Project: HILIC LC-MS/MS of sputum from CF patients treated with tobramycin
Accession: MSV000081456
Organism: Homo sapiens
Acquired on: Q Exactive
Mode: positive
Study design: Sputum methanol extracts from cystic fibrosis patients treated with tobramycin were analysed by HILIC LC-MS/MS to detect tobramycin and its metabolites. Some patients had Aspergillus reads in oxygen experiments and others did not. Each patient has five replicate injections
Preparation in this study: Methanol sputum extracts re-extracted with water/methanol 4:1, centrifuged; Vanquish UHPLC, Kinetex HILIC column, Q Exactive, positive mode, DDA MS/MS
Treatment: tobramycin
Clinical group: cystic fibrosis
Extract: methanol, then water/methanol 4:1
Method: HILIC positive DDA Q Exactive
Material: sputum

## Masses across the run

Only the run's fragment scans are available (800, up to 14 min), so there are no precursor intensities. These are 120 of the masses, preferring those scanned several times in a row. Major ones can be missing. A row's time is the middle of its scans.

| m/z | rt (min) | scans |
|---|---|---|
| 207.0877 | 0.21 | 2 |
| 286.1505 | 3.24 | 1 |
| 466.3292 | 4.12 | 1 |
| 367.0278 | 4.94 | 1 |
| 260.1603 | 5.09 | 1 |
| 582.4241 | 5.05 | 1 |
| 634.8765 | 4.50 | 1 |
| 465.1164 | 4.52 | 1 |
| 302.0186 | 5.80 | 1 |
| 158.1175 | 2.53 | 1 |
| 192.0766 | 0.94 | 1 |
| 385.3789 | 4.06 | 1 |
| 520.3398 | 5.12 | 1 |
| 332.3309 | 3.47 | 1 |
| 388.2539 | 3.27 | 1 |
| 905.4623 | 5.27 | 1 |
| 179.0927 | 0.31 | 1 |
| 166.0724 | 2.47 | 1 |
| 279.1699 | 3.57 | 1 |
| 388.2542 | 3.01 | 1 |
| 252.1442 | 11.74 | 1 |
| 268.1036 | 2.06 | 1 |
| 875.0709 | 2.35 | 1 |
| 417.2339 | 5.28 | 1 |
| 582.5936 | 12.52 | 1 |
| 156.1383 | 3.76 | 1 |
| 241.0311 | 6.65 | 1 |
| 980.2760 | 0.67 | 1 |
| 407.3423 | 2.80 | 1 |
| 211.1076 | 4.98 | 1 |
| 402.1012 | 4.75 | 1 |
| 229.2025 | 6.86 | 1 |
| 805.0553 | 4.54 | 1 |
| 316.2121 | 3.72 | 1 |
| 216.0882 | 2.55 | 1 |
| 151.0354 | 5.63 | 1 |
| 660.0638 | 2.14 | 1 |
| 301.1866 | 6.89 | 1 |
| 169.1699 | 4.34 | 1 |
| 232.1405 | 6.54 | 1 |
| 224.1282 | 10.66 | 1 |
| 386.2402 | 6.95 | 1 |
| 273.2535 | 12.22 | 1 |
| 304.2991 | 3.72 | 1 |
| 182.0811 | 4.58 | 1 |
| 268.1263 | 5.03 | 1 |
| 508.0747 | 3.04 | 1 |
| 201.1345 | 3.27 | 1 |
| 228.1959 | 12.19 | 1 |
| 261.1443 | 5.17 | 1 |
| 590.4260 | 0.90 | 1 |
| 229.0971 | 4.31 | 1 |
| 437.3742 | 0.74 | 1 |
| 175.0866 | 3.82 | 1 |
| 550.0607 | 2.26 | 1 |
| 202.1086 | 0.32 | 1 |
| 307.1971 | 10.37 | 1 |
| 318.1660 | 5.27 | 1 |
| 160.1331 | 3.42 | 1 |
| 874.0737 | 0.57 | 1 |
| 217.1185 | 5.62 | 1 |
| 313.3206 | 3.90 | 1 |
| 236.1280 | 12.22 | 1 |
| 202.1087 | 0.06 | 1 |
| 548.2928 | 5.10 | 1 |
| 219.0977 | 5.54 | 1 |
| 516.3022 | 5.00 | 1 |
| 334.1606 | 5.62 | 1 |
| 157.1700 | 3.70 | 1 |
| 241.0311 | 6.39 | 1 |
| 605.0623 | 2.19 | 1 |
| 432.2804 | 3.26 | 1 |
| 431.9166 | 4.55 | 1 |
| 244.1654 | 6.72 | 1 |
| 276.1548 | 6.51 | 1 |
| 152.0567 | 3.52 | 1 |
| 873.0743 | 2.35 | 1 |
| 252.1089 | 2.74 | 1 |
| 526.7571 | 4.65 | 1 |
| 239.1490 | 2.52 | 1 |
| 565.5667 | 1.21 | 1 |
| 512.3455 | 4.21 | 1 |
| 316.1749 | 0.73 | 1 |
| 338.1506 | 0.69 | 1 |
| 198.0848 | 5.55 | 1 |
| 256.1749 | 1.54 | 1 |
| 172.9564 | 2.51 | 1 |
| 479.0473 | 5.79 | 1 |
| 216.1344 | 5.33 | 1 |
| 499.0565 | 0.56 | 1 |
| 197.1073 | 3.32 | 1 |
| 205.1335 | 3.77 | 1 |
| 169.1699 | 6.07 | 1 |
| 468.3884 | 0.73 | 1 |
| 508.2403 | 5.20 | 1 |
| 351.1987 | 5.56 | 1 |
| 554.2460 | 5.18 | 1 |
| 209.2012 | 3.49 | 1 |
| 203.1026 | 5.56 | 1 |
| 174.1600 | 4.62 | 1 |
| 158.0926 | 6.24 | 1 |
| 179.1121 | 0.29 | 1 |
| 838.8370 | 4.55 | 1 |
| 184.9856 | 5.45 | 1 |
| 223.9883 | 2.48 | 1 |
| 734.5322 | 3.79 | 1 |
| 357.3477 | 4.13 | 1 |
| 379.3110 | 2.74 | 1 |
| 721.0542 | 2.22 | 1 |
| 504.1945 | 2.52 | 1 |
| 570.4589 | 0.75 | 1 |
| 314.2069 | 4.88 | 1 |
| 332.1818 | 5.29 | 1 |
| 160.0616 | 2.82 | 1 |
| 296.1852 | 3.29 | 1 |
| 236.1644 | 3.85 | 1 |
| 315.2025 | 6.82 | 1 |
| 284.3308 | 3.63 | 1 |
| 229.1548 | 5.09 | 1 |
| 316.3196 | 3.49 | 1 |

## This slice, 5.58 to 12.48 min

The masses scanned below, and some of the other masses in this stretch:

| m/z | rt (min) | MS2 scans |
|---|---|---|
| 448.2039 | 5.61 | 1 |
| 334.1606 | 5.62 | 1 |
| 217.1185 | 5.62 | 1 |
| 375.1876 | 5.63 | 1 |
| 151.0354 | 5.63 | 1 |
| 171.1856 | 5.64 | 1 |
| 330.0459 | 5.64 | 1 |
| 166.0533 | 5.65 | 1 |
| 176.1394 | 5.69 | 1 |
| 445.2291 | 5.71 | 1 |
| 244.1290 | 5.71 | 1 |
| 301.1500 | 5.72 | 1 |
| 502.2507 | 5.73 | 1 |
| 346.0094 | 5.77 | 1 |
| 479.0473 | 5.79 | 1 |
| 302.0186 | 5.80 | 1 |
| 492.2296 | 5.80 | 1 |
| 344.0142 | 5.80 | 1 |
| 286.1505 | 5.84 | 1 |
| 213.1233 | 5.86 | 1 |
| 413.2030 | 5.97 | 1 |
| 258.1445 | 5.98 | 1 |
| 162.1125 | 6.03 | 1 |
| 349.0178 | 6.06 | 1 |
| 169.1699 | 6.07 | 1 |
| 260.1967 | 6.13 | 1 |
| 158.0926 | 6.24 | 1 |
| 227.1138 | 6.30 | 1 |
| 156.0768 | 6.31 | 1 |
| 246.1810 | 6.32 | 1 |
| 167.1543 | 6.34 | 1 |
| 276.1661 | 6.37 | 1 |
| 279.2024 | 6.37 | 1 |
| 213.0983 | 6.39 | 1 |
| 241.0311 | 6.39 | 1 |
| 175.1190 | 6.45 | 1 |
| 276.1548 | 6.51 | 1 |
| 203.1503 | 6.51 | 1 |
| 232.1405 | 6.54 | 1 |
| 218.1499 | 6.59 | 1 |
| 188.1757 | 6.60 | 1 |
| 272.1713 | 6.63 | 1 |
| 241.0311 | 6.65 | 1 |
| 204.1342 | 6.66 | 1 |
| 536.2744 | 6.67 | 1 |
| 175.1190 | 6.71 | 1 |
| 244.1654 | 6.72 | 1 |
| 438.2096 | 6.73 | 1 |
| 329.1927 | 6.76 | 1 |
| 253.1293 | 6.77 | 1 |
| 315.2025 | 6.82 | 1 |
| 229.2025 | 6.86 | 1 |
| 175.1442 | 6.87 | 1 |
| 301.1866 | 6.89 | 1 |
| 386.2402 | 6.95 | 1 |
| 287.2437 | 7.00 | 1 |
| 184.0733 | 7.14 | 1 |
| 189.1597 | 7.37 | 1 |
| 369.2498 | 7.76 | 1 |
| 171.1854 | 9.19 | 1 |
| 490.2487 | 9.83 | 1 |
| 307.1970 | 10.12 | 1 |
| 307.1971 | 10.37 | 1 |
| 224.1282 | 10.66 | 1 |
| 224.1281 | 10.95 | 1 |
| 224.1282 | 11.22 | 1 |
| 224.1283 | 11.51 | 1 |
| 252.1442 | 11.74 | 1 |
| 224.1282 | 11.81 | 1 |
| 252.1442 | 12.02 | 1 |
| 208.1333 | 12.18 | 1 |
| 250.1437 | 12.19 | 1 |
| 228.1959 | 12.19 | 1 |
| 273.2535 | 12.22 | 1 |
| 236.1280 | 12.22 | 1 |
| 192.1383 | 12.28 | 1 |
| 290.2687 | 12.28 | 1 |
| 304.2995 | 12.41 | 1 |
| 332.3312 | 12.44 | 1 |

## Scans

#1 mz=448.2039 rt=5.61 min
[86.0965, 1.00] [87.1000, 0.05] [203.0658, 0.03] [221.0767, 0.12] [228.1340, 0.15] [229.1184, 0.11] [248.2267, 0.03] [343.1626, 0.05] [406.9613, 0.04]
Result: Likely formula C17H29N5O9 ([M+H]+, ion C17H30N5O9+). Class: Polypeptides.
Possible structures for C17H29N5O9 [M+H]+ (probability):
- CC(C)CC(N)C(=O)NC(CC(N)=O)C(=O)NC(CC(=O)O)C(=O)NC(CO)C(=O)O (in silico) 0.05
- CC(C)CC(NC(=O)CNC(=O)CN)C(=O)NC(CC(=O)O)C(=O)NC(CO)C(=O)O (in silico) 0.05
- other 0.90
Peak assignments:
- 229.1184 C10H17N2O4+
- 228.1340 C10H18N3O3+
- 221.0767 C7H13N2O6+
- 86.0965 C5H12N+

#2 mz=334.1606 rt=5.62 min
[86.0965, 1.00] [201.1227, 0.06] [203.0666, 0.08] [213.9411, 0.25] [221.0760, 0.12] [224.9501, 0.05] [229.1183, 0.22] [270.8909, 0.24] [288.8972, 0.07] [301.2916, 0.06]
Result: Best ion formula, uncertain: C13H24N3O7+.
Possible structures for C13H23N3O7 [M+H]+ (probability):
- Leu-Asp-Ser, CC(C)CC(N)C(=O)NC(CC(=O)O)C(=O)NC(CO)C(=O)O 0.13
- Ile-Asp-Ser, CCC(C)C(N)C(=O)NC(CC(=O)O)C(=O)NC(CO)C(=O)O 0.12
- Leu-Ser-Asp, CC(C)CC(N)C(=O)NC(CO)C(=O)NC(CC(=O)O)C(=O)O 0.04
- CNC(C(=O)NC(CC(=O)O)C(=O)NC(CO)C(=O)O)C(C)C (in silico) 0.03
- other 0.68
Peak assignments:
- 229.1183 C10H17N2O4+ loss of C3H7NO3
- 221.0760 C7H13N2O6+ loss of C6H11NO
- 203.0666 C7H11N2O5+ loss of C6H13NO2
- 201.1227 C9H17N2O3+ loss of C4H7NO4
- 86.0965 C5H12N+

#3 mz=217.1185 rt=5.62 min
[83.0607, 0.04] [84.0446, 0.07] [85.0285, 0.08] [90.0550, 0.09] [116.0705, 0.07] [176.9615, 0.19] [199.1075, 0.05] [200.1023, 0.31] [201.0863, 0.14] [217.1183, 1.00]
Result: Best ion formula, uncertain: C9H17N2O4+.
Peak assignments:
- 217.1183 C9H17N2O4+ precursor
- 201.0863 C8H13N2O4+ loss of CH4
- 199.1075 C9H15N2O3+ loss of H2O
- 116.0705 C5H10NO2+ loss of C4H7NO2
- 90.0550 C3H8NO2+ loss of C6H9NO2
- 85.0285 C4H5O2+ loss of C5H12N2O2
- 84.0446 C4H6NO+ loss of C5H11NO3
- 83.0607 C4H7N2+ loss of C5H10O4

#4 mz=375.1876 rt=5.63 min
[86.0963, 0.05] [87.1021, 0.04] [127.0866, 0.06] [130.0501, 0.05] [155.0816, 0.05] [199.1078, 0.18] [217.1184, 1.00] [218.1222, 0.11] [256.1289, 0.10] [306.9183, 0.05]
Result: Likely formula C15H26N4O7 ([M+H]+, ion C15H27N4O7+). Class: Polypeptides.
Possible structures for C15H26N4O7 [M+H]+ (probability):
- CC(O)C(NC(=O)C1CCCN1C(=O)C(NC(=O)CN)C(C)O)C(=O)O (in silico) 0.07
- CC(O)C(N)C(=O)NCC(=O)N1CCCC1C(=O)NC(C(=O)O)C(C)O (in silico) 0.04
- other 0.89
Peak assignments:
- 256.1289 C11H18N3O4+ loss of C4H9NO3
- 217.1184 C9H17N2O4+ loss of C6H10N2O3
- 199.1078 C9H15N2O3+ loss of C6H12N2O4
- 155.0816 C7H11N2O2+
- 130.0501 C5H8NO3+
- 127.0866 C6H11N2O+
- 86.0963 C5H12N+

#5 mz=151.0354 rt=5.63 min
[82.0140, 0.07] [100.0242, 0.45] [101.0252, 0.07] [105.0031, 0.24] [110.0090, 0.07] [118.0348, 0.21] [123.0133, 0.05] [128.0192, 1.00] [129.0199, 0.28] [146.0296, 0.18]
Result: Probably not a sample metabolite as such: magnesium adduct ion, MgC5H7N2O2+.

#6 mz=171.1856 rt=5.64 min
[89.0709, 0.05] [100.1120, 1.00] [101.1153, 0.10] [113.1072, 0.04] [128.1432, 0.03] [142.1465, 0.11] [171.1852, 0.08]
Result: Likely formula C10H22N2 ([M+H]+, ion C10H23N2+).
Peak assignments:
- 171.1852 C10H23N2+ precursor
- 100.1120 C6H14N+ loss of C4H9N

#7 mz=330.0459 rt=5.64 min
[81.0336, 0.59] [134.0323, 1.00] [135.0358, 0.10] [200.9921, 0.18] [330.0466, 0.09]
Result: [M+Na]+ of C9H14N3O7P; best candidate, uncertain: 2'-deoxycytidine 5'-monophosphate, Nc1ccn(C2CC(O)C(COP(=O)(O)O)O2)c(=O)n1. Class: Pyrimidine nucleotides.
Possible structures for C9H14N3O7P [M+Na]+ (probability):
- 2'-deoxycytidine 5'-monophosphate, Nc1ccn(C2CC(O)C(COP(=O)(O)O)O2)c(=O)n1 0.64
- other 0.36
Peak assignments:
- 330.0466 C9H14N3NaO7P+ precursor
- 200.9921 C5H7NaO5P+ loss of C4H7N3O2
- 134.0323 C4H5N3NaO+ loss of C5H9O6P
- 81.0336 C5H5O+

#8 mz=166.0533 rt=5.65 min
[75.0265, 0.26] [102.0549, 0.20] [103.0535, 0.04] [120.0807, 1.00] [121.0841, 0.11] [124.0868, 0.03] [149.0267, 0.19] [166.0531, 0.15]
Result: Best ion formula, uncertain: C5H12NO3S+. Some main peaks are unassigned, so the spectrum may be mixed.

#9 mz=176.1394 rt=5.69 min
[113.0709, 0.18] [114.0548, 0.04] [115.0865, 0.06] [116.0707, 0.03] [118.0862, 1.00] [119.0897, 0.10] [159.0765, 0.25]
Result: Ranked ion formulas (unconfirmed): C7H18N3O2+ 0.51. If right, neutral C7H17N3O2, [M+H]+. Assuming C7H18N3O2+: assigned ions: 118.0862 C5H12NO2+, 115.0865 C5H11N2O+, 113.0709 C5H9N2O+. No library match.

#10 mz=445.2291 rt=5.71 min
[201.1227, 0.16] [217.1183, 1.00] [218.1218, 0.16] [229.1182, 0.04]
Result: Likely formula C19H32N4O8 ([M+H]+, ion C19H33N4O8+). Class: Polypeptides.
Possible structures for C19H32N4O8 [M+H]+ (probability):
- CCC(C)C(NC(=O)C(N)CC(=O)O)C(=O)N1CCCC1C(=O)NC(C(=O)O)C(C)O (in silico) 0.07
- CC(C)CC(NC(=O)C(N)CC(=O)O)C(=O)N1CCCC1C(=O)NC(C(=O)O)C(C)O (in silico) 0.05
- CC(C)C(NC(=O)C(N)CCC(=O)O)C(=O)N1CCCC1C(=O)NC(C(=O)O)C(C)O (in silico) 0.03
- other 0.85
Peak assignments:
- 217.1183 C9H17N2O4+
- 201.1227 C9H17N2O3+

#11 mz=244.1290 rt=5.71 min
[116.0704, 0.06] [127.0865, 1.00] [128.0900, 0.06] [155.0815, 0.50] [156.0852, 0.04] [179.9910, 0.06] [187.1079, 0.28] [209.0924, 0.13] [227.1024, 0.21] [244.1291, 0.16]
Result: Likely formula C10H17N3O4 ([M+H]+, ion C10H18N3O4+).
Possible structures for C10H17N3O4 [M+H]+ (probability):
- Gly-Pro-Ala, CC(NC(=O)C1CCCN1C(=O)CN)C(=O)O 0.41
- other 0.59
Peak assignments:
- 244.1291 C10H18N3O4+ precursor
- 227.1024 C10H15N2O4+ loss of NH3
- 209.0924 C10H13N2O3+ loss of H2O + NH3
- 187.1079 C8H15N2O3+ loss of C2H3NO
- 155.0815 C7H11N2O2+ loss of C3H7NO2
- 127.0865 C6H11N2O+ loss of C4H7NO3
- 116.0704 C5H10NO2+ loss of C5H8N2O2

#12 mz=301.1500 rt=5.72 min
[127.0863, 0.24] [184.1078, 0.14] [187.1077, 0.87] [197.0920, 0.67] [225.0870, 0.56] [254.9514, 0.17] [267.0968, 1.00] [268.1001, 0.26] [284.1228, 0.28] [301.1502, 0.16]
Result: Composition C12H21N4O5+; not identified further.
Peak assignments:
- 301.1502 C12H21N4O5+ precursor
- 225.0870 C10H13N2O4+ loss of C2H8N2O
- 197.0920 C9H13N2O3+ loss of C3H8N2O2
- 187.1077 C8H15N2O3+ loss of C4H6N2O2
- 184.1078 C8H14N3O2+ loss of C4H7NO3
- 127.0863 C6H11N2O+ loss of C6H10N2O4

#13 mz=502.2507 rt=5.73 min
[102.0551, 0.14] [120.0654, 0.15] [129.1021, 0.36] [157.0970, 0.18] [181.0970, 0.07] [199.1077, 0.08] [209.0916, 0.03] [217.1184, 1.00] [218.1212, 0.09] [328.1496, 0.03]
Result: Likely formula C21H35N5O9 ([M+H]+, ion C21H36N5O9+). Class: Polypeptides.
Peak assignments:
- 217.1184 C9H17N2O4+
- 199.1077 C9H15N2O3+
- 181.0970 C9H13N2O2+
- 157.0970 C7H13N2O2+
- 129.1021 C6H13N2O+
- 120.0654 C4H10NO3+
- 102.0551 C4H8NO2+

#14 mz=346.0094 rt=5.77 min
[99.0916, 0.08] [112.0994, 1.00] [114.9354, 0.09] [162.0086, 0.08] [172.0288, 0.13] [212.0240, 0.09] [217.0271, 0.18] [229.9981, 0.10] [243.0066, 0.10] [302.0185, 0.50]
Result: Precursor loses CO2 to 302.0185. By mass alone: 99.0916 C5H11N2+. Formula: undetermined. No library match.

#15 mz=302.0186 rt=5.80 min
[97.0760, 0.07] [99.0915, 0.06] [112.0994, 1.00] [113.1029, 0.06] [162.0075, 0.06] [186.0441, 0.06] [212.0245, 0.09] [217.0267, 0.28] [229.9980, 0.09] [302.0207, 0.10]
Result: By mass alone: 99.0915 C5H11N2+, 97.0760 C5H9N2+. Formula: undetermined. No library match.

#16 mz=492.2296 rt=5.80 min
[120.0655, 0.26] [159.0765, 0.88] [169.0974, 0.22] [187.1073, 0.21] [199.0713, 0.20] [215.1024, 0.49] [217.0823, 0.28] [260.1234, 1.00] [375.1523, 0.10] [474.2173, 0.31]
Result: Likely formula C19H33N5O10 ([M+H]+, ion C19H34N5O10+). Class: Polypeptides.
Possible structures for C19H33N5O10 [M+H]+ (probability):
- CC(C)C(N)C(=O)NC(CC(=O)O)C(=O)NC(C(=O)NCC(=O)NC(C(=O)O)C(C)O)C(C)O (in silico) 0.18
- other 0.82
Peak assignments:
- 260.1234 C10H18N3O5+
- 217.0823 C8H13N2O5+
- 215.1024 C9H15N2O4+
- 199.0713 C8H11N2O4+
- 187.1073 C8H15N2O3+
- 169.0974 C8H13N2O2+
- 159.0765 C6H11N2O3+
- 120.0655 C4H10NO3+

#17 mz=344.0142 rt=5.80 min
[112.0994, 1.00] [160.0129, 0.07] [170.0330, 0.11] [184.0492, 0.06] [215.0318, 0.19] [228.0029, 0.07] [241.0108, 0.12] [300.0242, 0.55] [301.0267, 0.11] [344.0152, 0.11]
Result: Precursor loses CO2 to 300.0242. Formula: undetermined. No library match.

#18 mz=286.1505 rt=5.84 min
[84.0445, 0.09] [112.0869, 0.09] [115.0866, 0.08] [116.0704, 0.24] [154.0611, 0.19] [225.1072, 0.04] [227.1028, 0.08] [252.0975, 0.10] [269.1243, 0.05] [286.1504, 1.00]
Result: Likely formula C11H19N5O4 ([M+H]+, ion C11H20N5O4+). Class: Carboxylic acids and derivatives.
Possible structures for C11H19N5O4 [M+H]+ (probability):
- NC(N)=NCCCC(NC(=O)C1CCC(=O)N1)C(=O)O 0.17
- other 0.83
Peak assignments:
- 286.1504 C11H20N5O4+ precursor
- 269.1243 C11H17N4O4+ loss of NH3
- 227.1028 C10H15N2O4+ loss of CH5N3
- 154.0611 C6H8N3O2+ loss of C5H12N2O2
- 116.0704 C5H10NO2+ loss of C6H10N4O2
- 115.0866 C5H11N2O+ loss of C6H9N3O3
- 112.0869 C5H10N3+ loss of C6H10N2O4
- 84.0445 C4H6NO+

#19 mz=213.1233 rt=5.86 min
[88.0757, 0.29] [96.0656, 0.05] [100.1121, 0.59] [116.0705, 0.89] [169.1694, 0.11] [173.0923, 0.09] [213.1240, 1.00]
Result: Likely formula C10H16N2O3 ([M+H]+, ion C10H17N2O3+). Class: Carboxylic acids and derivatives.
Possible structures for C10H16N2O3 [M+H]+ (probability):
- Pro-Pro, O=C(O)C1CCCN1C(=O)C1CCCN1 0.45
- other 0.55
Peak assignments:
- 213.1240 C10H17N2O3+ precursor
- 173.0923 C7H13N2O3+ loss of C3H4
- 116.0705 C5H10NO2+ loss of C5H7NO
- 100.1121 C6H14N+ loss of C4H3NO3
- 88.0757 C4H10NO+ loss of C6H7NO2

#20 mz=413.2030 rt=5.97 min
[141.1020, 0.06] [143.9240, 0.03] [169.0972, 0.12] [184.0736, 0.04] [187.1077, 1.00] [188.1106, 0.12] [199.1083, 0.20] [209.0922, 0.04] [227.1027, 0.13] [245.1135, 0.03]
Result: Likely formula C18H28N4O7 ([M+H]+, ion C18H29N4O7+). Class: Polypeptides.
Possible structures for C18H28N4O7 [M+H]+ (probability):
- CC(NC(=O)C1CCCN1C(=O)C(CCC(=O)O)NC(=O)C1CCCN1)C(=O)O (in silico) 0.09
- CC(NC(=O)C1CCCN1C(=O)C1CCCN1C(=O)C(N)CCC(=O)O)C(=O)O (in silico) 0.03
- other 0.88
Peak assignments:
- 227.1027 C10H15N2O4+ loss of C8H14N2O3
- 199.1083 C9H15N2O3+
- 187.1077 C8H15N2O3+
- 169.0972 C8H13N2O2+
- 141.1020 C7H13N2O+

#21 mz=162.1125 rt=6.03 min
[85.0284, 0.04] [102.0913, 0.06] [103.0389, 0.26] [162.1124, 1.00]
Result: Composition C7H16NO3+; not identified further.
Peak assignments:
- 162.1124 C7H16NO3+ precursor
- 103.0389 C4H7O3+ loss of C3H9N
- 102.0913 C5H12NO+ loss of C2H4O2
- 85.0284 C4H5O2+

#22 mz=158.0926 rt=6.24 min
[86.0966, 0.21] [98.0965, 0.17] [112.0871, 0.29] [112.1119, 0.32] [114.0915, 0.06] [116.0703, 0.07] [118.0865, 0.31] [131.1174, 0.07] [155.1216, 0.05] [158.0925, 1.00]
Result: Likely formula C6H11N3O2 ([M+H]+, ion C6H12N3O2+). Class: Carboxylic acids and derivatives.
Peak assignments:
- 158.0925 C6H12N3O2+ precursor
- 118.0865 C5H12NO2+ loss of CN2
- 116.0703 C5H10NO2+ loss of CH2N2
- 112.0871 C5H10N3+ loss of CH2O2
- 86.0966 C5H12N+ loss of CN2O2

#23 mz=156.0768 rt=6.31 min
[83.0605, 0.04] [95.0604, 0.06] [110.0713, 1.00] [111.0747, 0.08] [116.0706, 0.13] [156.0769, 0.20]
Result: [M+H]+ of C6H9N3O2; a weak lead is histidine, NC(Cc1c[nH]cn1)C(=O)O or something close to it. Class: Carboxylic acids and derivatives.
Possible structures for C6H9N3O2 [M+H]+ (probability):
- histidine, NC(Cc1c[nH]cn1)C(=O)O 0.44
- other 0.56
Peak assignments:
- 156.0769 C6H10N3O2+ precursor
- 116.0706 C5H10NO2+ loss of CN2
- 110.0713 C5H8N3+ loss of CH2O2
- 95.0604 C5H7N2+ loss of CH3NO2
- 83.0605 C4H7N2+ loss of C2H3NO2

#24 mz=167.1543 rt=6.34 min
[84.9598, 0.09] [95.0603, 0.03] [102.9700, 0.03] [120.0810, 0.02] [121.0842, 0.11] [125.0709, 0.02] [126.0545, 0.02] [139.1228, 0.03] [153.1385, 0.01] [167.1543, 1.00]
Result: Best ion formula, uncertain: C10H19N2+.

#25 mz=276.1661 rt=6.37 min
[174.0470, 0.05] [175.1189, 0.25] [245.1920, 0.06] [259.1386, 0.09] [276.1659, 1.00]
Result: [M+H]+ of C10H21N5O4; a weak lead is CC(O)C(N)C(=O)NC(CCCN=C(N)N)C(=O)O or something close to it. Class: Carboxylic acids and derivatives.
Peak assignments:
- 276.1659 C10H22N5O4+ precursor
- 175.1189 C6H15N4O2+ loss of C4H7NO2

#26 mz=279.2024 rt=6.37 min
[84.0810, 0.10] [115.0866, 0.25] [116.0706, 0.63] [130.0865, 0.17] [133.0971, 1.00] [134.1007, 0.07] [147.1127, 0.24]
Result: Ranked ion formulas (unconfirmed): C11H27N4O4+ 0.69. If right, neutral C11H26N4O4, [M+H]+. Assuming C11H27N4O4+: fragment formulas: 147.1127 C6H15N2O2+, 133.0971 C5H13N2O2+, 130.0865 C6H12NO2+, 116.0706 C5H10NO2+, 115.0866 C5H11N2O+, 84.0810 C5H10N+. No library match.

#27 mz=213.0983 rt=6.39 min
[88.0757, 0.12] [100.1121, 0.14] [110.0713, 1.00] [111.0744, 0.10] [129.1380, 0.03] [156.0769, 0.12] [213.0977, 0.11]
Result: [M+H]+ of C8H12N4O3; a weak lead is Histidylglycine, NC(Cc1c[nH]cn1)C(=O)NCC(=O)O or something close to it. Class: Carboxylic acids and derivatives.
Peak assignments:
- 213.0977 C8H13N4O3+ precursor
- 156.0769 C6H10N3O2+ loss of C2H3NO
- 110.0713 C5H8N3+ loss of C3H5NO3
- 88.0757 C4H10NO+ loss of C4H3N3O2

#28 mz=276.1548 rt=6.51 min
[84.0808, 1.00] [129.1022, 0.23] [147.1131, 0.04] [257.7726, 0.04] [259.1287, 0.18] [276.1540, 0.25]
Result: [M+H]+ of C11H21N3O5; a weak lead is lysylglutamic acid, NCCCCC(N)C(=O)NC(CCC(=O)O)C(=O)O or something close to it. Class: Carboxylic acids and derivatives.
Peak assignments:
- 276.1540 C11H22N3O5+ precursor
- 259.1287 C11H19N2O5+ loss of NH3
- 147.1131 C6H15N2O2+ loss of C5H7NO3
- 129.1022 C6H13N2O+ loss of C5H9NO4
- 84.0808 C5H10N+ loss of C6H12N2O5

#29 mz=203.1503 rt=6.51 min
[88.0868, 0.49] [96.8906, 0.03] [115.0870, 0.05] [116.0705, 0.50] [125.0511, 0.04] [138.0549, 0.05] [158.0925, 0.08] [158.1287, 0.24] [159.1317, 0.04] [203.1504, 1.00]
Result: [M+H]+ of C8H18N4O2; best candidate, uncertain: Symmetric dimethylarginine, CN=C(NC)NCCCC(N)C(=O)O. Class: Carboxylic acids and derivatives.
Possible structures for C8H18N4O2 [M+H]+ (probability):
- Symmetric dimethylarginine, CN=C(NC)NCCCC(N)C(=O)O 0.51
- N,N-dimethylarginine, [H]N=C(NCCCC(N)C(=O)O)N(C)C 0.12
- other 0.37
Peak assignments:
- 203.1504 C8H19N4O2+ precursor
- 158.1287 C7H16N3O+ loss of CH3NO
- 158.0925 C6H12N3O2+ loss of C2H7N
- 116.0705 C5H10NO2+ loss of C3H9N3
- 115.0870 C5H11N2O+ loss of C3H8N2O
- 88.0868 C3H10N3+ loss of C5H9NO2

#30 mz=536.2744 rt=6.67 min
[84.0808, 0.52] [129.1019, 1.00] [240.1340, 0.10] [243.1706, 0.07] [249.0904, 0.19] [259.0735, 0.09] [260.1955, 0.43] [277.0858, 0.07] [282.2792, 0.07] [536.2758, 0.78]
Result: By mass alone: 129.1019 C6H13N2O+, 84.0808 C5H10N+. Possible markers: 84.0808 (lysine or pipecolate immonium). Formula: undetermined. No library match.

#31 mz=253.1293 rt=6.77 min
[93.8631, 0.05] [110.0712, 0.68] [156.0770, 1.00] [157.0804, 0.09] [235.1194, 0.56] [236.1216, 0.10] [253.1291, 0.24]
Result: [M+H]+ of C11H16N4O3; a weak lead is Histidylproline, NC(Cc1c[nH]cn1)C(=O)N1CCCC1C(=O)O or something close to it. Class: Carboxylic acids and derivatives.
Peak assignments:
- 253.1291 C11H17N4O3+ precursor
- 235.1194 C11H15N4O2+ loss of H2O
- 156.0770 C6H10N3O2+ loss of C5H7NO
- 110.0712 C5H8N3+ loss of C6H9NO3

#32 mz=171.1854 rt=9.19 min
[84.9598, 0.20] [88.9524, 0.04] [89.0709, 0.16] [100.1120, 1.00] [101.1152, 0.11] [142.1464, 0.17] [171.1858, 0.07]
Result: Likely formula C10H22N2 ([M+H]+, ion C10H23N2+).
Peak assignments:
- 171.1858 C10H23N2+ precursor
- 100.1120 C6H14N+ loss of C4H9N

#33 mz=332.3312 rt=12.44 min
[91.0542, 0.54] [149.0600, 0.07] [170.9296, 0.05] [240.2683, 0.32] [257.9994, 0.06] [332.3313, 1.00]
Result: [M]+ of C23H42N; a weak lead is Benzyl-dimethyl-tetradecylammonium, CCCCCCCCCCCCCC[N+](C)(C)Cc1ccccc1 or something close to it. Class: Benzene and substituted derivatives.
Peak assignments:
- 332.3313 C23H42N+ precursor
- 240.2683 C16H34N+ loss of C7H8
- 91.0542 C7H7+

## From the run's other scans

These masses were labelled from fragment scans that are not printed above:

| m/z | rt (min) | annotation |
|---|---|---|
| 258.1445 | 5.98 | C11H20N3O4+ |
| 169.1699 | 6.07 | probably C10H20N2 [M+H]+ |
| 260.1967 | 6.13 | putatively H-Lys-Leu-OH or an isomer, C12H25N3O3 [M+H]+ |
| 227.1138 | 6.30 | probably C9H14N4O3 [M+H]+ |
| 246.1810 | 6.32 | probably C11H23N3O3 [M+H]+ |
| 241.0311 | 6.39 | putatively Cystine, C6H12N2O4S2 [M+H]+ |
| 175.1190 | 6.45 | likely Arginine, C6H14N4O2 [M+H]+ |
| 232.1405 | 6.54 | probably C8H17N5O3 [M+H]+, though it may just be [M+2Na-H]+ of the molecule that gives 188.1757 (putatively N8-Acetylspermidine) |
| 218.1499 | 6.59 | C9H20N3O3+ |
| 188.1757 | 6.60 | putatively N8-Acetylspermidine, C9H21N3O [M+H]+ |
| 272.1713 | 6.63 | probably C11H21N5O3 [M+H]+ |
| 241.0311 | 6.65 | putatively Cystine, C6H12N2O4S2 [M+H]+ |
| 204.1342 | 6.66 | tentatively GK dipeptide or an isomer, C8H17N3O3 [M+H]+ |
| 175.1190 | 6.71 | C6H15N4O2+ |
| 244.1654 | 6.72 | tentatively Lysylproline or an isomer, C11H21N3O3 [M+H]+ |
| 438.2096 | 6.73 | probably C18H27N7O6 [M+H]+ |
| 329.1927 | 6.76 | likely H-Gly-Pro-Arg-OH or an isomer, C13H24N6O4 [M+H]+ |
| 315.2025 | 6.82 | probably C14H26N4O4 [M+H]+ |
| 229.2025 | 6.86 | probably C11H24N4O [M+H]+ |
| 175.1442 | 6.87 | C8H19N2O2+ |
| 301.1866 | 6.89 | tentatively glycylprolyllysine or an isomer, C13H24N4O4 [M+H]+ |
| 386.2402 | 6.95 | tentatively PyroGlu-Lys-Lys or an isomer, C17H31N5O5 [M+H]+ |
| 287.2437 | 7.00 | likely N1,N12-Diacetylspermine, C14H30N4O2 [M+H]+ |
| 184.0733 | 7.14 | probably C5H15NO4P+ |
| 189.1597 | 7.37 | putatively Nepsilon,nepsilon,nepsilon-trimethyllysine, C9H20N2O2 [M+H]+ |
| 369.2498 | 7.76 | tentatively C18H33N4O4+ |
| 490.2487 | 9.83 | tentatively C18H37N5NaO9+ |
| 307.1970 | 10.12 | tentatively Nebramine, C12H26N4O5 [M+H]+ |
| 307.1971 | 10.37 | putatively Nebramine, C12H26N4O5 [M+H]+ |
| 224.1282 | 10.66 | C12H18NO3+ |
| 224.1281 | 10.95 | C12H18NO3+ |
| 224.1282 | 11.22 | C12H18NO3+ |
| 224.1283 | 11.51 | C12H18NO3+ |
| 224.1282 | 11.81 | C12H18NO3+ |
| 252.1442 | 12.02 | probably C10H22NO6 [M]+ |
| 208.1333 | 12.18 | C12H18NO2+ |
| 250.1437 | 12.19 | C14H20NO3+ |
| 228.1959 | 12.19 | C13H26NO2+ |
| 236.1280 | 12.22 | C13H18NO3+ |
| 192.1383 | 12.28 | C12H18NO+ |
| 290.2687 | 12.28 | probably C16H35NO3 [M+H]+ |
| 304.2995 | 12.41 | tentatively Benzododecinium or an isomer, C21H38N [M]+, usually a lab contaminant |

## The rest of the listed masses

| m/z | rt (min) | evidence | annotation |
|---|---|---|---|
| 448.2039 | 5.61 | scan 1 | probably C17H29N5O9 [M+H]+ |
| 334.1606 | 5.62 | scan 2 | tentatively C13H24N3O7+ |
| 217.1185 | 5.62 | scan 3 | tentatively C9H17N2O4+ |
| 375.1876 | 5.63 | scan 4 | probably C15H26N4O7 [M+H]+ |
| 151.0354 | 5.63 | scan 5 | probably a magnesium adduct ion |
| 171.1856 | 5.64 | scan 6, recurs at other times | probably C10H22N2 [M+H]+ (perhaps background, or a peak's tail) |
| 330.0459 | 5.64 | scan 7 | tentatively 2'-deoxycytidine 5'-monophosphate, C9H14N3O7P [M+Na]+ |
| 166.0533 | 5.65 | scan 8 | tentatively C5H12NO3S+ (the spectrum may be mixed) |
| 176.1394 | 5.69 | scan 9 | unknown |
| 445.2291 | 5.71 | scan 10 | probably C19H32N4O8 [M+H]+ |
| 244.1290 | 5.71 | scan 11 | probably C10H17N3O4 [M+H]+ |
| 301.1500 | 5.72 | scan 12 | C12H21N4O5+ |
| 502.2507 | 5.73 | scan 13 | probably C21H35N5O9 [M+H]+ |
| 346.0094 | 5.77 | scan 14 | unknown |
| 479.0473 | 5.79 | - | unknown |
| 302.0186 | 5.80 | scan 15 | unknown |
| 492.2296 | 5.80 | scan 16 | probably C19H33N5O10 [M+H]+ |
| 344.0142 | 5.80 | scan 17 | unknown |
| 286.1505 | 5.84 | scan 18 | probably C11H19N5O4 [M+H]+ |
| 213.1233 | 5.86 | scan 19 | probably C10H16N2O3 [M+H]+ |
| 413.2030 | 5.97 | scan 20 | probably C18H28N4O7 [M+H]+ |
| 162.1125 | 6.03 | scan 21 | C7H16NO3+ |
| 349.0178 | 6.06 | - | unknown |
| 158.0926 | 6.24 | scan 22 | probably C6H11N3O2 [M+H]+ |
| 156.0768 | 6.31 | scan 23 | tentatively histidine or an isomer, C6H9N3O2 [M+H]+ |
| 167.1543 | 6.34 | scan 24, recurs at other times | tentatively C10H19N2+ (perhaps background, or a peak's tail) |
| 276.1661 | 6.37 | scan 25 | tentatively CC(O)C(N)C(=O)NC(CCCN=C(N)N)C(=O)O or an isomer, C10H21N5O4 [M+H]+ |
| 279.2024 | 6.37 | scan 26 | unknown |
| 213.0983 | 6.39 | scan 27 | tentatively Histidylglycine or an isomer, C8H12N4O3 [M+H]+ |
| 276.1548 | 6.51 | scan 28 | tentatively lysylglutamic acid or an isomer, C11H21N3O5 [M+H]+ |
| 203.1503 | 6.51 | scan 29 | tentatively Symmetric dimethylarginine, C8H18N4O2 [M+H]+ |
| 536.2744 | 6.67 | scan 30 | unknown |
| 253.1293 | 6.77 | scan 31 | tentatively Histidylproline or an isomer, C11H16N4O3 [M+H]+ |
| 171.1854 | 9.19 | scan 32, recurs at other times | probably C10H22N2 [M+H]+ (perhaps background, or a peak's tail) |
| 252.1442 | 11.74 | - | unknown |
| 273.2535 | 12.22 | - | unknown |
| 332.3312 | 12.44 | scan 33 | tentatively Benzyl-dimethyl-tetradecylammonium or an isomer, C23H42N [M]+, usually a lab contaminant |